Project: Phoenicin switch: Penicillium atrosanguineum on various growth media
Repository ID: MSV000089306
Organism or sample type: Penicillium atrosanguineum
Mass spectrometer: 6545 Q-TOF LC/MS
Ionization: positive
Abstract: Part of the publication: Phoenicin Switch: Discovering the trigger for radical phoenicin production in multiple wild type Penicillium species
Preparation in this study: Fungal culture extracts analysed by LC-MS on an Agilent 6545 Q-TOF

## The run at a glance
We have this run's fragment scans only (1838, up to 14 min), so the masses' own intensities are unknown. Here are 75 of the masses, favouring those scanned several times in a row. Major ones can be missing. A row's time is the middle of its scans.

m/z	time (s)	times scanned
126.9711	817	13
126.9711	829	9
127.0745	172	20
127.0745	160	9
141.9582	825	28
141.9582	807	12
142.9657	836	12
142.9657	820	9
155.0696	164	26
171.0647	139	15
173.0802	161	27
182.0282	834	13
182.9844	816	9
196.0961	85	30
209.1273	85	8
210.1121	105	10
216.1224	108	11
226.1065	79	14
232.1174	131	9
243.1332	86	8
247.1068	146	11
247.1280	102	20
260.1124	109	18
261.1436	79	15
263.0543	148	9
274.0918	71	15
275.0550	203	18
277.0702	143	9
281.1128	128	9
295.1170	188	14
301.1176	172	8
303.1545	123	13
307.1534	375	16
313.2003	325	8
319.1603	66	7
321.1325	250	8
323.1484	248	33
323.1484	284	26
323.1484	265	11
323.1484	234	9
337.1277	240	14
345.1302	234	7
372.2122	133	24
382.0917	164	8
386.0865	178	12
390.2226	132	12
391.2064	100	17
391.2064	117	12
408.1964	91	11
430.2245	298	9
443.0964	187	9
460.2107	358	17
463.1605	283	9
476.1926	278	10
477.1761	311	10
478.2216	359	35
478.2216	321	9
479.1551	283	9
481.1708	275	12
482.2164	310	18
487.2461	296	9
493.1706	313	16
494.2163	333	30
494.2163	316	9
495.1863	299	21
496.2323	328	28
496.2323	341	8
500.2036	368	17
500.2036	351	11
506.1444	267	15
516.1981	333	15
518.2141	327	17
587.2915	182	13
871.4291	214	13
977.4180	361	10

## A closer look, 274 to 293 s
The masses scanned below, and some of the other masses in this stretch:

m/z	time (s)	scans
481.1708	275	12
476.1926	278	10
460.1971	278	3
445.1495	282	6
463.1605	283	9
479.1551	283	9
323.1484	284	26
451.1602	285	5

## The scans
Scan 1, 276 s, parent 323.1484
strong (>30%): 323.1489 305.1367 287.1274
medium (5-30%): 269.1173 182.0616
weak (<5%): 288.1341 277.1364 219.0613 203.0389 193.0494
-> C17H23O6+; most likely C17H22O6 as [M+H]+. No structure assigned.
Annotated peaks:
- 193.0494: C10H9O4+
- 269.1173: C17H17O3+
- 287.1274: C17H19O4+
- 305.1367: C17H21O5+
- 323.1489: C17H23O6+ (precursor)

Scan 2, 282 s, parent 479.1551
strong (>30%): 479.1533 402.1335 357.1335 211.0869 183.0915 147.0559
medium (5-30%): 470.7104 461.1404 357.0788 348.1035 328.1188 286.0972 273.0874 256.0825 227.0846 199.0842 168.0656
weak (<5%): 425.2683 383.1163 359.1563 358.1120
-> C24H23N4O7+; most likely C24H22N4O7 as [M+H]+. No structure assigned.
Annotated peaks:
- 147.0559: C8H7N2O+
- 168.0656: C8H10NO3+
- 183.0915: C12H11N2+
- 199.0842: C9H13NO4+•
- 211.0869: C13H11N2O+
- 227.0846: C18H11+
- 256.0825: C11H14NO6+
- 273.0874: C14H13N2O4+
- 286.0972: C18H12N3O+
- 328.1188: C18H18NO5+
- 479.1533: C24H23N4O7+ (precursor)

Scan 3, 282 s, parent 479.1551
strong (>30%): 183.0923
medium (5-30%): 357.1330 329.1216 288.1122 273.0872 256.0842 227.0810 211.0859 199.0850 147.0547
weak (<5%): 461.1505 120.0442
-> C24H23N4O7+; most likely C24H22N4O7 as [M+H]+. No structure assigned. Class: Carboxylic acids and derivatives.
Annotated peaks:
- 147.0547: C8H7N2O+
- 183.0923: C12H11N2+
- 199.0850: C9H13NO4+•
- 211.0859: C13H11N2O+
- 227.0810: C13H11N2O2+
- 256.0842: C14H12N2O3+•
- 273.0872: C14H13N2O4+
- 288.1122: C18H14N3O+

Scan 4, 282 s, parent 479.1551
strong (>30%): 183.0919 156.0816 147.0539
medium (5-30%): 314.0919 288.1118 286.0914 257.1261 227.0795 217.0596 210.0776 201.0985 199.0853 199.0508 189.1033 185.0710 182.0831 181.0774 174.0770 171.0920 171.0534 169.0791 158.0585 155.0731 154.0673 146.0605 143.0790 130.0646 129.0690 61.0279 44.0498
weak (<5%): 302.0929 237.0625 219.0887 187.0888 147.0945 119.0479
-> Tentative composition C24H23N4O7+.
Annotated peaks:
- 44.0498: C2H6N+
- 61.0279: C2H5O2+
- 129.0690: C10H9+
- 130.0646: C9H8N+
- 146.0605: C9H8NO+
- 155.0731: C11H9N+•
- 156.0816: C11H10N+
- 158.0585: C8H6N4+•
- 171.0920: C11H11N2+
- 174.0770: C7H12NO4+
- 182.0831: C12H10N2+•
- 183.0919: C12H11N2+
- 185.0710: C11H9N2O+
- 189.1033: C11H13N2O+
- 199.0508: C11H7N2O2+
- 199.0853: C12H11N2O+
- 201.0985: C7H13N4O3+
- 210.0776: C13H10N2O+•
- 217.0596: C11H9N2O3+
- 237.0625: C9H9N4O4+
- 286.0914: C12H16NO7+
- 288.1118: C18H14N3O+
- 302.0929: C18H12N3O2+
- 314.0919: C19H12N3O2+

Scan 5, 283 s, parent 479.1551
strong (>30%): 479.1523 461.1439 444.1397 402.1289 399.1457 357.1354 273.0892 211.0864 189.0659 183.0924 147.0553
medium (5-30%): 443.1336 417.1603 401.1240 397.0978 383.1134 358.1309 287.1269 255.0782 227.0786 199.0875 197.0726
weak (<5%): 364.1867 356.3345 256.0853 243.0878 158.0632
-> C24H23N4O7+; most likely C24H22N4O7 as [M+H]+. No structure assigned.
Annotated peaks:
- 147.0553: C8H7N2O+
- 183.0924: C12H11N2+
- 189.0659: C10H9N2O2+
- 199.0875: C12H11N2O+
- 211.0864: C13H11N2O+
- 255.0782: C17H9N3+•
- 287.1269: C17H19O4+
- 401.1240: C22H17N4O4+
- 402.1289: C19H20N3O7+
- 443.1336: C24H19N4O5+
- 444.1397: C24H20N4O5+•
- 461.1439: C24H21N4O6+
- 479.1523: C24H23N4O7+ (precursor)

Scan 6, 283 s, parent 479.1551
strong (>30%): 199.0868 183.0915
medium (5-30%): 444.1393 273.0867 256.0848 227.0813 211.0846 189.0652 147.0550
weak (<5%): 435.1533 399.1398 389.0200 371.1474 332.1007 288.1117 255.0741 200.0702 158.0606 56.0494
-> C24H23N4O7+; most likely C24H22N4O7 as [M+H]+. No structure assigned.
Annotated peaks:
- 147.0550: C8H7N2O+
- 158.0606: C10H8NO+
- 183.0915: C12H11N2+
- 189.0652: C10H9N2O2+
- 199.0868: C12H11N2O+
- 227.0813: C13H11N2O2+
- 273.0867: C14H13N2O4+

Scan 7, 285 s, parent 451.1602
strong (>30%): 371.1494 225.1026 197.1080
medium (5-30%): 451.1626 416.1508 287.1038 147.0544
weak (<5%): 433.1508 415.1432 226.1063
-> C23H22N4O6, [M+H]+, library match (level 2). SMILES CC1(C)C(=O)N2c3ccccc3C(O)(CC(C(=O)O)n3cnc4ccccc4c3=O)C2N1O.
Annotated peaks:
- 147.0544: C8H7N2O+
- 197.1080: C13H13N2+
- 225.1026: C14H13N2O+
- 287.1038: C15H15N2O4+
- 451.1626: C23H23N4O6+ (precursor)

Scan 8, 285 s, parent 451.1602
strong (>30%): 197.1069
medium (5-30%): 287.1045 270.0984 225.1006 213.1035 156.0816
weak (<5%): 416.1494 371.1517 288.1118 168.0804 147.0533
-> C23H22N4O6, [M+H]+, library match (level 2). SMILES CC1(C)C(=O)N2c3ccccc3C(O)(CC(C(=O)O)n3cnc4ccccc4c3=O)C2N1O.
Annotated peaks:
- 156.0816: C11H10N+
- 197.1069: C13H13N2+
- 213.1035: C13H13N2O+
- 225.1006: C14H13N2O+
- 270.0984: C12H16NO6+
- 288.1118: C18H14N3O+
- 371.1517: C22H19N4O2+

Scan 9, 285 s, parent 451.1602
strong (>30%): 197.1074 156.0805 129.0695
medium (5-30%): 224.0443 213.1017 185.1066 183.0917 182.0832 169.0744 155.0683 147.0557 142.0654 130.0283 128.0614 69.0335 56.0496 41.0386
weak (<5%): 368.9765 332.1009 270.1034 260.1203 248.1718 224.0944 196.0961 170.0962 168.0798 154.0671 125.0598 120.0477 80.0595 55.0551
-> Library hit: C1(O)(CC(C(=O)O)n2cnc3ccccc3c2=O)c2ccccc2N2C(=O)C(C)(C)N(O)C21; C23H22N4O6; [M+H]+.
Annotated peaks:
- 56.0496: C3H6N+
- 69.0335: C4H5O+
- 129.0695: C10H9+
- 142.0654: C10H8N+
- 147.0557: C8H7N2O+
- 156.0805: C11H10N+
- 168.0798: C12H10N+
- 169.0744: C8H11NO3+•
- 170.0962: C12H12N+
- 182.0832: C12H10N2+•
- 183.0917: C12H11N2+
- 185.1066: C12H13N2+
- 196.0961: C10H14NO3+
- 197.1074: C13H13N2+
- 213.1017: C13H13N2O+

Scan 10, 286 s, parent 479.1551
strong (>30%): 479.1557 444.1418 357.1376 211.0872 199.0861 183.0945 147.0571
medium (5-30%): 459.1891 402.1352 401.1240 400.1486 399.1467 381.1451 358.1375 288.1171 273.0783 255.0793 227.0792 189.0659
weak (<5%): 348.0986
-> C24H23N4O7+; most likely C24H22N4O7 as [M+H]+. No structure assigned.
Annotated peaks:
- 189.0659: C10H9N2O2+
- 199.0861: C12H11N2O+
- 211.0872: C13H11N2O+
- 227.0792: C10H13NO5+•
- 255.0793: C19H11O+
- 348.0986: C19H14N3O4+
- 357.1376: C23H19NO3+•
- 358.1375: C18H20N3O5+
- 381.1451: C21H21N2O5+
- 399.1467: C23H19N4O3+
- 401.1240: C22H17N4O4+
- 444.1418: C24H20N4O5+•
- 479.1557: C24H23N4O7+ (precursor)

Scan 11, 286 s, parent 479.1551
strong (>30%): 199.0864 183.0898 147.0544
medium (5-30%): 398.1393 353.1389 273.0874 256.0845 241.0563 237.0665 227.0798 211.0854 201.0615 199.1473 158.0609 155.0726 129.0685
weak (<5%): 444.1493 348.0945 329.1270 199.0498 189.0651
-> C24H23N4O7+; most likely C24H22N4O7 as [M+H]+. No structure assigned.
Annotated peaks:
- 147.0544: C8H7N2O+
- 158.0609: C10H8NO+
- 183.0898: C9H13NO3+•
- 189.0651: C10H9N2O2+
- 199.0498: C11H7N2O2+
- 199.0864: C12H11N2O+
- 201.0615: C6H9N4O4+
- 211.0854: C13H11N2O+
- 227.0798: C10H13NO5+•
- 237.0665: C14H9N2O2+
- 241.0563: C8H9N4O5+
- 256.0845: C14H12N2O3+•
- 273.0874: C14H13N2O4+
- 329.1270: C21H17N2O2+

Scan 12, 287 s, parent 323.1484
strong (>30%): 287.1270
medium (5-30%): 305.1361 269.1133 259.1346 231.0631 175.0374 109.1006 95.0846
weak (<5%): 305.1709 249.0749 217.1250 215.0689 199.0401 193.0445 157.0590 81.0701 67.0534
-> C17H23O6+; most likely C17H22O6 as [M+H]+. No structure assigned.
Annotated peaks:
- 81.0701: C6H9+
- 95.0846: C7H11+
- 109.1006: C8H13+
- 287.1270: C17H19O4+
- 305.1361: C17H21O5+

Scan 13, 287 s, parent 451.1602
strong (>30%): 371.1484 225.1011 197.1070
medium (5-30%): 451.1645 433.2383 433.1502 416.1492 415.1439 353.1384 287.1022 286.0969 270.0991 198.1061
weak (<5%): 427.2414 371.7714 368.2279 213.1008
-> Level 2: C23H22N4O6 | [M+H]+ | CC1(C)C(=O)N2c3ccccc3C(O)(CC(C(=O)O)n3cnc4ccccc4c3=O)C2N1O.
Annotated peaks:
- 197.1070: C13H13N2+
- 213.1008: C13H13N2O+
- 225.1011: C14H13N2O+
- 270.0991: C15H14N2O3+•
- 286.0969: C18H12N3O+
- 287.1022: C15H15N2O4+
- 416.1492: C23H20N4O4+•
- 451.1645: C23H23N4O6+ (precursor)

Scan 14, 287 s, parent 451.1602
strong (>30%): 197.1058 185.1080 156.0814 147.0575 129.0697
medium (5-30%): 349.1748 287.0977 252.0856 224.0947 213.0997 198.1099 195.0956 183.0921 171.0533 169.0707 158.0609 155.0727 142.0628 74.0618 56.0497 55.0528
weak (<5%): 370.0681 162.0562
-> [M+H]+ of C23H22N4O6; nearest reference C12N(C(=O)C(C)(C)N1O)c1ccccc1C2(O)CC(C(=O)O)n1cnc2ccccc2c1=O, or a close isomer.
Annotated peaks:
- 56.0497: C3H6N+
- 129.0697: C10H9+
- 155.0727: C11H9N+•
- 156.0814: C11H10N+
- 158.0609: C10H8NO+
- 169.0707: C5H13O6+
- 183.0921: C12H11N2+
- 185.1080: C12H13N2+
- 197.1058: C10H15NO3+•
- 224.0947: C14H12N2O+•

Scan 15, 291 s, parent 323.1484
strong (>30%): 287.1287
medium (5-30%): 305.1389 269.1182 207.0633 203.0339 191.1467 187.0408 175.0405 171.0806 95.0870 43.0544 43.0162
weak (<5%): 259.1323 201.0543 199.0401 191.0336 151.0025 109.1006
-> C17H23O6+; most likely C17H22O6 as [M+H]+. No structure assigned.
Annotated peaks:
- 43.0544: C3H7+
- 171.0806: C12H11O+
- 191.0336: C10H7O4+
- 259.1323: C16H19O3+
- 269.1182: C17H17O3+
- 287.1287: C17H19O4+
- 305.1389: C17H21O5+

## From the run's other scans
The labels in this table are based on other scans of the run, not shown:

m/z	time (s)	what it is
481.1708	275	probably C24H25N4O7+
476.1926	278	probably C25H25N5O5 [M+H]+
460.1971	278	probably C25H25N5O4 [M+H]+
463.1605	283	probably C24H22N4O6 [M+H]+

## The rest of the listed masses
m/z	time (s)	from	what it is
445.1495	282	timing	probably [M+H-H2O]+ of the molecule that gives 463.1605 (C24H22N4O6)
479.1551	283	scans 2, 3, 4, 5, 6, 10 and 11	probably C24H22N4O7 [M+H]+
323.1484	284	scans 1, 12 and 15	probably C17H22O6 [M+H]+
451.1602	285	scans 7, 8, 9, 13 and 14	putatively CC1(C)C(=O)N2c3ccccc3C(O)(CC(C(=O)O)n3cnc4ccccc4c3=O)C2N1O, C23H22N4O6 [M+H]+

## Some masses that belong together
- At 283 s, 2 masses probably come from one molecule, C24H22N4O6: 463.1605 [M+H]+ and 445.1495 [M+H-H2O]+.